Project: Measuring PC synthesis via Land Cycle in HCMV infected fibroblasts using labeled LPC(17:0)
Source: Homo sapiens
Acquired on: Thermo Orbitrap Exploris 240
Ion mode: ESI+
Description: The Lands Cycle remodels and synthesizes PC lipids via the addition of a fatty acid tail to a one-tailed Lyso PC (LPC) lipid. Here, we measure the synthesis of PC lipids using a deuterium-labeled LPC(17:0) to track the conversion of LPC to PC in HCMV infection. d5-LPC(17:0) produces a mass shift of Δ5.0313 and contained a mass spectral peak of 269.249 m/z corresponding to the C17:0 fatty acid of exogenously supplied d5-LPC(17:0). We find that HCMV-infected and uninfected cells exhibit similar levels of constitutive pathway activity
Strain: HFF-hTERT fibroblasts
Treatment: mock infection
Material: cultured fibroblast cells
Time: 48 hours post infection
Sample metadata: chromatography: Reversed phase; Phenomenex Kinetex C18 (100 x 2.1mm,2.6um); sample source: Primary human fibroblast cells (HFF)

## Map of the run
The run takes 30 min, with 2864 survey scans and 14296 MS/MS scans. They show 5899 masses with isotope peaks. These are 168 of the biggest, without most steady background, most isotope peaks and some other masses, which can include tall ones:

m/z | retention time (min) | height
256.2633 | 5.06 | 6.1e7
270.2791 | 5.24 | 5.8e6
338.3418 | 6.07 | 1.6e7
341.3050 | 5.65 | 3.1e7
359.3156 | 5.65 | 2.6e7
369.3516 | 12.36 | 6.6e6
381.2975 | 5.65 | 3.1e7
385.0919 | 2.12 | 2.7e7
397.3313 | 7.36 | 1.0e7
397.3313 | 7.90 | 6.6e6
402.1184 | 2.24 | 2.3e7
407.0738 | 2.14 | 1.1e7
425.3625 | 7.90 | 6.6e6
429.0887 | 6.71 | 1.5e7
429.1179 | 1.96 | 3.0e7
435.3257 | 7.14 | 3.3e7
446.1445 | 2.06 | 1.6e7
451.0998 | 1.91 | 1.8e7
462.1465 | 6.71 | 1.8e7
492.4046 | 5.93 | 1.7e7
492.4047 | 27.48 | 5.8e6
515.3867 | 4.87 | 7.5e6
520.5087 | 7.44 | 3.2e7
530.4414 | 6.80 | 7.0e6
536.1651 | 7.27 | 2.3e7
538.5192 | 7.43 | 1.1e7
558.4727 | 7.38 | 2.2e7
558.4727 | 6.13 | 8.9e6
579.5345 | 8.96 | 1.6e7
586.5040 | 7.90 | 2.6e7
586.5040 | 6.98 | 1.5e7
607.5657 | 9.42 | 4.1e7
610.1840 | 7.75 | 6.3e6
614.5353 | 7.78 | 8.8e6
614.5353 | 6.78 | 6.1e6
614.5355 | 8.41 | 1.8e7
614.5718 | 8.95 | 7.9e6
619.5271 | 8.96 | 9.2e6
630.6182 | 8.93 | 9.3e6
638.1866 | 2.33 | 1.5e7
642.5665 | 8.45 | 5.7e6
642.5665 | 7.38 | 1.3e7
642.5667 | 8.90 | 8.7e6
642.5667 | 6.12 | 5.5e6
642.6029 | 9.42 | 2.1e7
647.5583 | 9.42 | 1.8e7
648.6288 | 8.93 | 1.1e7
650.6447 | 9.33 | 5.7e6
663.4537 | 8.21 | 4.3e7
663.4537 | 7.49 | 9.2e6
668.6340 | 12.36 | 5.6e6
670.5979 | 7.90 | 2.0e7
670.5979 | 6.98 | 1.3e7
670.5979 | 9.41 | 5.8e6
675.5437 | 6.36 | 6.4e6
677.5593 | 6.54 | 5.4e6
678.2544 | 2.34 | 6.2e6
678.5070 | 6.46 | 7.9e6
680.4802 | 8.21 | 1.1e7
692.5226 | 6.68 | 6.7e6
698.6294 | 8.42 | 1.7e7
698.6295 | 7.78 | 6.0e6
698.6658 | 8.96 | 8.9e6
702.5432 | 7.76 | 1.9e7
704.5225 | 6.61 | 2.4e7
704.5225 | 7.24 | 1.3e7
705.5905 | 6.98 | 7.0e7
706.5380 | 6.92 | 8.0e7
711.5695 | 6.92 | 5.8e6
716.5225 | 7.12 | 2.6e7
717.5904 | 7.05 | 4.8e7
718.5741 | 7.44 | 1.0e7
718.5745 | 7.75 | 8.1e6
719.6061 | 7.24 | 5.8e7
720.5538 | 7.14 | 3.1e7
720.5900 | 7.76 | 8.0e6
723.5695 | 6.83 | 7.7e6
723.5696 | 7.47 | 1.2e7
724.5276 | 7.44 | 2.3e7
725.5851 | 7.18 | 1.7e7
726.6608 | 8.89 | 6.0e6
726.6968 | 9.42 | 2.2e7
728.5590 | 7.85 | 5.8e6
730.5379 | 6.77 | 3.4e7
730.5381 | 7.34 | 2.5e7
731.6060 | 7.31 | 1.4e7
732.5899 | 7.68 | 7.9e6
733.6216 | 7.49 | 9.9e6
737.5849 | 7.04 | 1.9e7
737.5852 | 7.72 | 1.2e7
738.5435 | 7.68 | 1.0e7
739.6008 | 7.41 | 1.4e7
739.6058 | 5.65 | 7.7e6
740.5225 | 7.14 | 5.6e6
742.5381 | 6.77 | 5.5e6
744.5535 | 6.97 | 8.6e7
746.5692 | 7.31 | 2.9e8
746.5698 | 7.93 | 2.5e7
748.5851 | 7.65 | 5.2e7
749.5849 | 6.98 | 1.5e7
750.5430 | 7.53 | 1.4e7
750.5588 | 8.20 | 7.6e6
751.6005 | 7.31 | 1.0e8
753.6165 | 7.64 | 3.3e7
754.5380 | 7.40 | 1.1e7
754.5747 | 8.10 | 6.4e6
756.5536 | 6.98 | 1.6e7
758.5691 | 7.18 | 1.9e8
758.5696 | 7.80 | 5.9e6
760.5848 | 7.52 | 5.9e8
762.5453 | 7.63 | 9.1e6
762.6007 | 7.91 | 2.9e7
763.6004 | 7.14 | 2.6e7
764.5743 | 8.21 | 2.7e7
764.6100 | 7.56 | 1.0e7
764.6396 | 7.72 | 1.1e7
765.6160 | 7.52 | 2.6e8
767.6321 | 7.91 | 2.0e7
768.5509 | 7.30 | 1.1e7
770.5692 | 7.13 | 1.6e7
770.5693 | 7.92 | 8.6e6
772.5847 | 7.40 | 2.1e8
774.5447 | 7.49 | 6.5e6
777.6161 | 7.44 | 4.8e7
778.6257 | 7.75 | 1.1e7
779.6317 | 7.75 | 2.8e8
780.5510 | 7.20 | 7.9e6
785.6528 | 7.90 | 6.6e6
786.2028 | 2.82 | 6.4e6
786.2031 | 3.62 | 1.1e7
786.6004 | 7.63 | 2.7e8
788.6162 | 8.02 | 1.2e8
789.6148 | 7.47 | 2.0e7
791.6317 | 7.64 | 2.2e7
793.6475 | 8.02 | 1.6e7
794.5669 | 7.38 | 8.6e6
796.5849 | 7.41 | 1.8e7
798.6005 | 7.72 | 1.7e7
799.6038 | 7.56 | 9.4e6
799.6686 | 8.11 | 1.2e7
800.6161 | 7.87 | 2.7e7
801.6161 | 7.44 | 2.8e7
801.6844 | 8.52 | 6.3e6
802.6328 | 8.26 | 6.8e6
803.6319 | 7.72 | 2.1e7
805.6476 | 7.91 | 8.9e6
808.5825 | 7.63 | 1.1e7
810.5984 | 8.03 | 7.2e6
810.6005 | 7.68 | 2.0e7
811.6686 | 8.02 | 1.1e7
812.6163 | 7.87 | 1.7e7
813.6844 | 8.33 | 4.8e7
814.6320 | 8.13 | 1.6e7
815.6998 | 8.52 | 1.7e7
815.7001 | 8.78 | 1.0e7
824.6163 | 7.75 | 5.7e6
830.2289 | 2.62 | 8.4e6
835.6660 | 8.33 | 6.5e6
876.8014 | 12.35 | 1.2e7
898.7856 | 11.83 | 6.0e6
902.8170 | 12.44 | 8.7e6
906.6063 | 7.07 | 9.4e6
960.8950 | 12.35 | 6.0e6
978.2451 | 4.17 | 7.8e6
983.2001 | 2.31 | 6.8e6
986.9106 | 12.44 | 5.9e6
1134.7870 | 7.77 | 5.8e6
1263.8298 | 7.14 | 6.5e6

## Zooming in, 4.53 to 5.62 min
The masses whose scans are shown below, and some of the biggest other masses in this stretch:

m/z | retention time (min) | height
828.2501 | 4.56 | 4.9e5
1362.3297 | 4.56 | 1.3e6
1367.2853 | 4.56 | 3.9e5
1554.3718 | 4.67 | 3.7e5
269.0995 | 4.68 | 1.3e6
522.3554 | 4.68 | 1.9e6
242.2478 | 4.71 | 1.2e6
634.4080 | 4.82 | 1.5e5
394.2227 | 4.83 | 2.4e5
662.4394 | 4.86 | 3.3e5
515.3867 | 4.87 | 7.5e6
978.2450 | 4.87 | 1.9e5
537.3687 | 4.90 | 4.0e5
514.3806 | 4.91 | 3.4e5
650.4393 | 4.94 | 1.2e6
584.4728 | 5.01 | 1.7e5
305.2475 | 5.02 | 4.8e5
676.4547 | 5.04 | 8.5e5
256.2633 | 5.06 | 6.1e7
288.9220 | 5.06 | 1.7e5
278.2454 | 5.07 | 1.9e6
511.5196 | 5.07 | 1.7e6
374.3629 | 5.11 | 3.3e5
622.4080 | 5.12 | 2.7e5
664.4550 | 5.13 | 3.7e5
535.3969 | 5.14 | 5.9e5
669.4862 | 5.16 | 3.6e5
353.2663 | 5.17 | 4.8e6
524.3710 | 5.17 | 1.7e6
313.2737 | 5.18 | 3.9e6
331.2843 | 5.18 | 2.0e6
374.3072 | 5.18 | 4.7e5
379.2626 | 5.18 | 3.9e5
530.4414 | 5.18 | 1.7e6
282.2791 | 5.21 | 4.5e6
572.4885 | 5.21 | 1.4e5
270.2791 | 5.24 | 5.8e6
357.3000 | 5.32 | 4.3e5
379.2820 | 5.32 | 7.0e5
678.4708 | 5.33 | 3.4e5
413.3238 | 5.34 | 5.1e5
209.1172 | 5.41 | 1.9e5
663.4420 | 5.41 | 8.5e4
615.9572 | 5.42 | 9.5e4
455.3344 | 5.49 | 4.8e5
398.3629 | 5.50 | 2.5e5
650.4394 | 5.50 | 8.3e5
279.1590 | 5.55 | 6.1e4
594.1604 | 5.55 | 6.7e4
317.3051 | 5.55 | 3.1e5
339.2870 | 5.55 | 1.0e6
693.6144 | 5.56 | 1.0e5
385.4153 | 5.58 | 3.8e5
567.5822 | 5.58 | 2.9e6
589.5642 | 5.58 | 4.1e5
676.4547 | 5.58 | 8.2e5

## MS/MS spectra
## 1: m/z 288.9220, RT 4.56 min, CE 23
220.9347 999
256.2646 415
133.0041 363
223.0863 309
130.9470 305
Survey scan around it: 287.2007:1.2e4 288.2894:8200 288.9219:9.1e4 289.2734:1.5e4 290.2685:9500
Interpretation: Reads as inorganic or metal-containing ion. This scan alone may not settle the call. (p = 0.78)

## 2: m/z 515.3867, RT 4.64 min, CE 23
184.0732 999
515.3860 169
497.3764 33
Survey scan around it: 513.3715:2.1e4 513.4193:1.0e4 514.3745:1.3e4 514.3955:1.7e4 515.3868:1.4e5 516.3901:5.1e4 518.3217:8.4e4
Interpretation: Ranked ion formulas (unconfirmed): C28H55N2O4S+, score 0.15.

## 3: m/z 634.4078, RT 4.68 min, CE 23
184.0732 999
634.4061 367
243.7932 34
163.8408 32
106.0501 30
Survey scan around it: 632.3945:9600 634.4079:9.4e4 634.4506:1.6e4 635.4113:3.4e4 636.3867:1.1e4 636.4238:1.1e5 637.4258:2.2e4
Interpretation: Likely the lipid PS 26:0 (C32H62NO10P, [M+H-H2O]+). (p = 0.82).
Fragment ions: m/z 184.0732 C5H15NO4P+; m/z 634.4061 C32H61NO9P+ (precursor)

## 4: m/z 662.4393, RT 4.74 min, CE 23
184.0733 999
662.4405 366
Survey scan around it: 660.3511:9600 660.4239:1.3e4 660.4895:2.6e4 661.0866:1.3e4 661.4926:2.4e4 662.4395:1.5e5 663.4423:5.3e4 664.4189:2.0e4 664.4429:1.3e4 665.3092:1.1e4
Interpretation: Best ion formula, uncertain: C34H65NO9P+. (p = 0.71).
Fragment ions: m/z 184.0733 C5H15NO4P+; m/z 662.4405 C34H65NO9P+ (precursor)

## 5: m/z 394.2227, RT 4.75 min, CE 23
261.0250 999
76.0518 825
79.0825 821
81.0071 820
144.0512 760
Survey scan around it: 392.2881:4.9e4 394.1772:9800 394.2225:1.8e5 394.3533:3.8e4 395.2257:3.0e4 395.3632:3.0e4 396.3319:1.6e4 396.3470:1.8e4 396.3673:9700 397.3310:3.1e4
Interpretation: Best ion formula, uncertain: C21H32NO6+. This scan alone may not settle the call.

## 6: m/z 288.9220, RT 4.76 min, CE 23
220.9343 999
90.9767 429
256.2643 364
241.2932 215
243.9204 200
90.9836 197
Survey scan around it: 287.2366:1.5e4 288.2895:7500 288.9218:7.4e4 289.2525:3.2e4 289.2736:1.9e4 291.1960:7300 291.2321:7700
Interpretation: Reads as inorganic or metal-containing ion. (p = 0.65)

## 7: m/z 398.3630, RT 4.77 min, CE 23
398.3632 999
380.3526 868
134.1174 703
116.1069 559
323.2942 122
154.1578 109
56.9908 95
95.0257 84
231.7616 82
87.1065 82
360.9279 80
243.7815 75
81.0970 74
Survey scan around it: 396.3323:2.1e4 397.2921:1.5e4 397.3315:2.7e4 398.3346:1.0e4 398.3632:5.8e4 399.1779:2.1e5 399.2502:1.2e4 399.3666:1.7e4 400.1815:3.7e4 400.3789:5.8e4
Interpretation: A weak lead: FA 18:1 amide of diisopropanolamine, C24H47NO3, [M+H]+. (p = 0.60).
Fragment ions: m/z 116.1069 C6H14NO+; m/z 134.1174 C6H16NO2+; m/z 323.2942 C21H39O2+ (C3H9NO lost); m/z 380.3526 C24H46NO2+ (H2O lost); m/z 398.3632 C24H48NO3+ (precursor)

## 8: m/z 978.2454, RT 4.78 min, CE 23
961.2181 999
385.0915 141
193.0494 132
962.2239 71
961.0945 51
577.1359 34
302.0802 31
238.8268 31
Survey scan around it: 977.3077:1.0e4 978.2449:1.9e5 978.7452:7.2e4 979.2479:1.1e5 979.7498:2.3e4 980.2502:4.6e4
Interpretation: [M+NH4]+ of C50H40O20, probably O=C1OCCOC(=O)c2ccc(cc2)C(=O)OCCOC(=O)c2ccc(cc2)C(=O)OCCOC(=O)c2ccc(cc2)C(=O)OCCOC(=O)c2ccc(cc2)C(=O)OCCOC(=O)c2ccc1cc2. (p = 0.78).
Fragment ions: m/z 193.0494 C10H9O4+; m/z 385.0915 C20H17O8+; m/z 961.2181 C50H41O20+ (NH3 lost)
Ranked candidates for C50H40O20 [M+NH4]+: O=C1OCCOC(=O)c2ccc(cc2)C(=O)OCCOC(=O)c2ccc(cc2)C(=O)OCCOC(=O)c2ccc(cc2)C(=O)OCCOC(=O)c2ccc(cc2)C(=O)OCCOC(=O)c2ccc1cc2: 0.78; not listed: 0.22

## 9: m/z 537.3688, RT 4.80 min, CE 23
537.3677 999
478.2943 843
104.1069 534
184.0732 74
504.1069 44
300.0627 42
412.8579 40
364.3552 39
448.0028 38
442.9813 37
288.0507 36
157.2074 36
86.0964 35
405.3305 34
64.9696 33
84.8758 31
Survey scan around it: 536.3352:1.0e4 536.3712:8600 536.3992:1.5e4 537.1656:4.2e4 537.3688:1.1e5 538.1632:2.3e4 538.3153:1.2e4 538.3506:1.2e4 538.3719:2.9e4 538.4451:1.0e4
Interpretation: Neutral losses: C3H9N to 478.2943.

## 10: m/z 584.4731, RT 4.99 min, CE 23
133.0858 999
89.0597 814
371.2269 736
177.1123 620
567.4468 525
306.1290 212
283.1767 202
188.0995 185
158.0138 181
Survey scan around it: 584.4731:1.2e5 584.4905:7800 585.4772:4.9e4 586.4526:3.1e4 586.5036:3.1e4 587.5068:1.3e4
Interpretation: Ion formula C30H66NO9+; adduct and structure open. (p = 0.97). Likely class: Organooxygen compounds.
Fragment ions: m/z 89.0597 C4H9O2+; m/z 133.0858 C6H13O3+; m/z 177.1123 C8H17O4+; m/z 283.1767 C15H25NO4+•; m/z 371.2269 C16H35O9+; m/z 567.4468 C30H63O9+ (NH3 lost)

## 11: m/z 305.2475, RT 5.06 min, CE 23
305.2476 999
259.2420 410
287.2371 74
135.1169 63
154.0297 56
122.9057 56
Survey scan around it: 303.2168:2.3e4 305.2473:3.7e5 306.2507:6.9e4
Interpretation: C20H33O2+; most likely C20H32O2 as [M+H]+. No structure assigned. (p = 0.71). Likely class: Prenol lipids.
Fragment ions: m/z 135.1169 C10H15+; m/z 259.2420 C19H31+ (CH2O2 lost); m/z 287.2371 C20H31O+ (H2O lost); m/z 305.2476 C20H33O2+ (precursor)
Ranked candidates for C20H32O2 [M+H]+: 8-Abietenic acid, CC(C)C1CCC2=C(CCC3C(C)(C(=O)O)CCCC23C)C1: 0.28; 8(14)-Abietenic acid, CC(C)C1C=C2CCC3C(C)(C(=O)O)CCCC3(C)C2CC1: 0.16; Dihydroisopimaric acid, CCC1(C)CCC2C(=CCC3C(C)(C(=O)O)CCCC23C)C1: 0.13; not listed: 0.43

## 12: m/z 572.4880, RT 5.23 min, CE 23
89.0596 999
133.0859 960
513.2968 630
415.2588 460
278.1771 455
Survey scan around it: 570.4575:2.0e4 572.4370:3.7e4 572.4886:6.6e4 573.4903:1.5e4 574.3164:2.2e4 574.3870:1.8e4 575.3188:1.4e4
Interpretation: Best ion formula, uncertain: C33H66NO6+. (p = 0.54)

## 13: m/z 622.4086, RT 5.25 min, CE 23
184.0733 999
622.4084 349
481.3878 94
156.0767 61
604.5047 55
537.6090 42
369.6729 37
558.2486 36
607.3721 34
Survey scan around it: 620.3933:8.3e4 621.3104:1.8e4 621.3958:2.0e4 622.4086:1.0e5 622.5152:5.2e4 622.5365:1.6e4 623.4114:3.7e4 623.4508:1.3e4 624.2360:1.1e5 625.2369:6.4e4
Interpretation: Ion formula C31H61NO9P+; adduct and structure open. (p = 0.99). Likely class: Glycerophospholipids.
Fragment ions: m/z 184.0733 C5H15NO4P+; m/z 481.3878 C29H53O5+; m/z 622.4084 C31H61NO9P+ (precursor)

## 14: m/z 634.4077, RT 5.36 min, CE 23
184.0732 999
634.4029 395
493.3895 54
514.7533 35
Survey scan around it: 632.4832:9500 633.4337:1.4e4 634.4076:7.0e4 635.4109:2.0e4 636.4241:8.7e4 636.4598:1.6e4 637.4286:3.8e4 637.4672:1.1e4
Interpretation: Best ion formula, uncertain: C32H61NO9P+. (p = 0.81). Likely class: Glycerophospholipids.
Fragment ions: m/z 184.0732 C5H15NO4P+; m/z 493.3895 C30H53O5+; m/z 634.4029 C32H61NO9P+ (precursor)

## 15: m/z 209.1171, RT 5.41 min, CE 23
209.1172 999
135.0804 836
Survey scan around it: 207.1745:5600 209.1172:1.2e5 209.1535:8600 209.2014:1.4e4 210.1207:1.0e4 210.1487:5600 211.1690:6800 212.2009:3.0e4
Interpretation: Ion formula C12H17O3+; adduct and structure open. (p = 0.98).
Fragment ions: m/z 135.0804 C9H11O+ (C3H6O2 lost); m/z 209.1172 C12H17O3+ (precursor)

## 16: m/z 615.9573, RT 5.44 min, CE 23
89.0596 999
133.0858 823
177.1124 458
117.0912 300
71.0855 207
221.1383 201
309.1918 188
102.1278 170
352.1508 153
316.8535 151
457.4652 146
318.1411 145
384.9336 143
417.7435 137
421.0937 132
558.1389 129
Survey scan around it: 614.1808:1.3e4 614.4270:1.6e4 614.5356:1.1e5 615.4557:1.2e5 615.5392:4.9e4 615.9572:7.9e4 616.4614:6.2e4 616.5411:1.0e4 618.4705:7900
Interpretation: Unknown. The spectrum may be mixed.

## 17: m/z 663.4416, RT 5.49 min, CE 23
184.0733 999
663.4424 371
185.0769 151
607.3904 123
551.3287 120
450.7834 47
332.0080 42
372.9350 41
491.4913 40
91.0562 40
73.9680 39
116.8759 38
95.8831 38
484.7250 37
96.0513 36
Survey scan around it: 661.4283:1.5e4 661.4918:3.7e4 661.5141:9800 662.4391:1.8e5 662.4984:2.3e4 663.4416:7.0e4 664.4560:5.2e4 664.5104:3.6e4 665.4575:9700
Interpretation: Likely the lipid PS 28:0 (C34H66NO10P, [M+H-H2O]+). What was isolated is the M+1 isotope of that ion. (p = 0.76)

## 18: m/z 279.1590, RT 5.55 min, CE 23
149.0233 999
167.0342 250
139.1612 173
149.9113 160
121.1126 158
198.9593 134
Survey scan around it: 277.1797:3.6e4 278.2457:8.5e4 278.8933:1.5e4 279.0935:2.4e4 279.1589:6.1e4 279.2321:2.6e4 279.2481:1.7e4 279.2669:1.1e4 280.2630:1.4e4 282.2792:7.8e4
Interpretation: C16H23O4+; most likely C16H22O4 as [M+H]+. No structure assigned. (p = 0.96). Likely class: Benzene and substituted derivatives.
Fragment ions: m/z 149.0233 C8H5O3+; m/z 167.0342 C8H7O4+
Ranked candidates for C16H22O4 [M+H]+: Diisobutyl phthalate, CC(C)COC(=O)c1ccccc1C(=O)OCC(C)C: 0.26; Octyl hydrogen phthalate, CCCCCCCCOC(=O)c1ccccc1C(=O)O: 0.05; Dibutyl phthalate, CCCCOC(=O)c1ccccc1C(=O)OCCCC: 0.04; not listed: 0.65

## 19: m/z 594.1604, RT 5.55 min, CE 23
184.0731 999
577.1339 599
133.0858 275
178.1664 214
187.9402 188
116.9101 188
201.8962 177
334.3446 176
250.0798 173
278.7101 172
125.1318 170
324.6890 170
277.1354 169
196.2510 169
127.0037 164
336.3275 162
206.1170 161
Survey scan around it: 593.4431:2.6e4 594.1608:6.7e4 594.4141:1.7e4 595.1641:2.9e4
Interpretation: Neutral losses: NH3 to 577.1339.

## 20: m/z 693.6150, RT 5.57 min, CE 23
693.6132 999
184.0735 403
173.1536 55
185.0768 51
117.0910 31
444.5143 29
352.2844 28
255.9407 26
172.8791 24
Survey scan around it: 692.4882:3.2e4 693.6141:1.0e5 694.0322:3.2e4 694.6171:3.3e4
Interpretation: Unknown.

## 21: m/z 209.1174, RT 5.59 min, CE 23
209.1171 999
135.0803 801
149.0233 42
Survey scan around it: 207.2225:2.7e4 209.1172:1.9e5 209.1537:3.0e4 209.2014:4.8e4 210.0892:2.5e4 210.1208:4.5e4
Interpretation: Ion formula C12H17O3+; adduct and structure open. (p = 0.95).
Fragment ions: m/z 135.0803 C9H11O+ (C3H6O2 lost); m/z 209.1171 C12H17O3+ (precursor)

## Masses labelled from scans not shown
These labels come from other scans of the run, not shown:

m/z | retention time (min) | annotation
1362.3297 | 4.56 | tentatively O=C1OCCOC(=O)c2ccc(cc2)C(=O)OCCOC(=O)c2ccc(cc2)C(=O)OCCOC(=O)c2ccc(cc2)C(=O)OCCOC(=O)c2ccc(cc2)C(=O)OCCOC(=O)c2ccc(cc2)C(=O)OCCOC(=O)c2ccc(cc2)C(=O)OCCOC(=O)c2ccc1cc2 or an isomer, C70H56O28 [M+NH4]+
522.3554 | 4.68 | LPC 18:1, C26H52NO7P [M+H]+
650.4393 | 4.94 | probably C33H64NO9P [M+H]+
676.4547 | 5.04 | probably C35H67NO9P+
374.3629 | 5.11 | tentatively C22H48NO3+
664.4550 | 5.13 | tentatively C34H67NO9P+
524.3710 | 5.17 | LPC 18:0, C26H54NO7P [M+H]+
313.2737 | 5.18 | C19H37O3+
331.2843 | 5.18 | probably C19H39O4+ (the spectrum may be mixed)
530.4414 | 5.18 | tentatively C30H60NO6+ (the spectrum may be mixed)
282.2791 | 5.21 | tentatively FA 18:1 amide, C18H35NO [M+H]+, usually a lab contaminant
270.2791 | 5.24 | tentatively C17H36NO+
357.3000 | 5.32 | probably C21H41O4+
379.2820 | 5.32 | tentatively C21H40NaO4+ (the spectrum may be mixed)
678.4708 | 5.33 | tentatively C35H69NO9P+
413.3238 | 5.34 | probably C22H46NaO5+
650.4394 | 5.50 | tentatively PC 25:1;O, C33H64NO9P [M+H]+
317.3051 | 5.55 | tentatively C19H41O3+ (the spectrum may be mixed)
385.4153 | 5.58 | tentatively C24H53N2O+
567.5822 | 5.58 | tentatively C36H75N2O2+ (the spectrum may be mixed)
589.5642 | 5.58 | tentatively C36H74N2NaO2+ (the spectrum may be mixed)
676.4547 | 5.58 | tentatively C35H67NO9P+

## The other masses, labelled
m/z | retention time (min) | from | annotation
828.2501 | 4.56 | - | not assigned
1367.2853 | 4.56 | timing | probably [M+Na]+ of the molecule that gives 1362.3297 (C70H56O28)
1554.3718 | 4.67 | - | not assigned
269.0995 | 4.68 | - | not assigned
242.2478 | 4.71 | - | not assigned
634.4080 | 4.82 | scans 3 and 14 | likely PS 26:0, C32H62NO10P [M+H-H2O]+
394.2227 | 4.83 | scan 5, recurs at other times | tentatively C21H32NO6+ (perhaps background, or a peak's tail)
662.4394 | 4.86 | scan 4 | tentatively C34H65NO9P+
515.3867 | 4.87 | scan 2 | not assigned
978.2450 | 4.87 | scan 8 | likely O=C1OCCOC(=O)c2ccc(cc2)C(=O)OCCOC(=O)c2ccc(cc2)C(=O)OCCOC(=O)c2ccc(cc2)C(=O)OCCOC(=O)c2ccc(cc2)C(=O)OCCOC(=O)c2ccc1cc2, C50H40O20 [M+NH4]+, usually a lab contaminant
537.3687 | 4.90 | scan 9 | not assigned
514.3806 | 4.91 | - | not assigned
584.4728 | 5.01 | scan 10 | C30H66NO9+
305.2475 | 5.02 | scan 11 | probably C20H32O2 [M+H]+
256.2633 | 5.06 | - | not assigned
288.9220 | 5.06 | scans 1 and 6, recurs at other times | probably an inorganic or metal-containing ion (perhaps background, or a peak's tail)
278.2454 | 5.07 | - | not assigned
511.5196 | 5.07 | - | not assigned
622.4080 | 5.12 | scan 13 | C31H61NO9P+
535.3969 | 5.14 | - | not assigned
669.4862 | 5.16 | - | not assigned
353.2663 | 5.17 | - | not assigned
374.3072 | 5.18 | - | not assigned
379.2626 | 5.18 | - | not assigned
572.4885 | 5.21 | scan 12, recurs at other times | tentatively C33H66NO6+ (perhaps background, or a peak's tail)
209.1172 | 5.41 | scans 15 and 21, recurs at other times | C12H17O3+ (perhaps background, or a peak's tail)
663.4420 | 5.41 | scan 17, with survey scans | probably an isotope peak of 662.4394
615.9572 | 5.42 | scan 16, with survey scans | probably an isotope peak of 615.4556
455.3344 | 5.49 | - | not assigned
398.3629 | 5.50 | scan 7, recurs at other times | tentatively FA 18:1 amide of diisopropanolamine, C24H47NO3 [M+H]+, usually a lab contaminant (perhaps background, or a peak's tail)
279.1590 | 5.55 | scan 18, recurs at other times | probably C16H22O4 [M+H]+ (perhaps background, or a peak's tail)
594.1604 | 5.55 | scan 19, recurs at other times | not assigned (perhaps background, or a peak's tail)
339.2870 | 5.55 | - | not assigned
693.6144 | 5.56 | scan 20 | not assigned

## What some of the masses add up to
- At 4.56 min, 2 masses probably come from one molecule, tentatively O=C1OCCOC(=O)c2ccc(cc2)C(=O)OCCOC(=O)c2ccc(cc2)C(=O)OCCOC(=O)c2ccc(cc2)C(=O)OCCOC(=O)c2ccc(cc2)C(=O)OCCOC(=O)c2ccc(cc2)C(=O)OCCOC(=O)c2ccc(cc2)C(=O)OCCOC(=O)c2ccc1cc2 or an isomer (C70H56O28): 1362.3297 [M+NH4]+ and 1367.2853 [M+Na]+.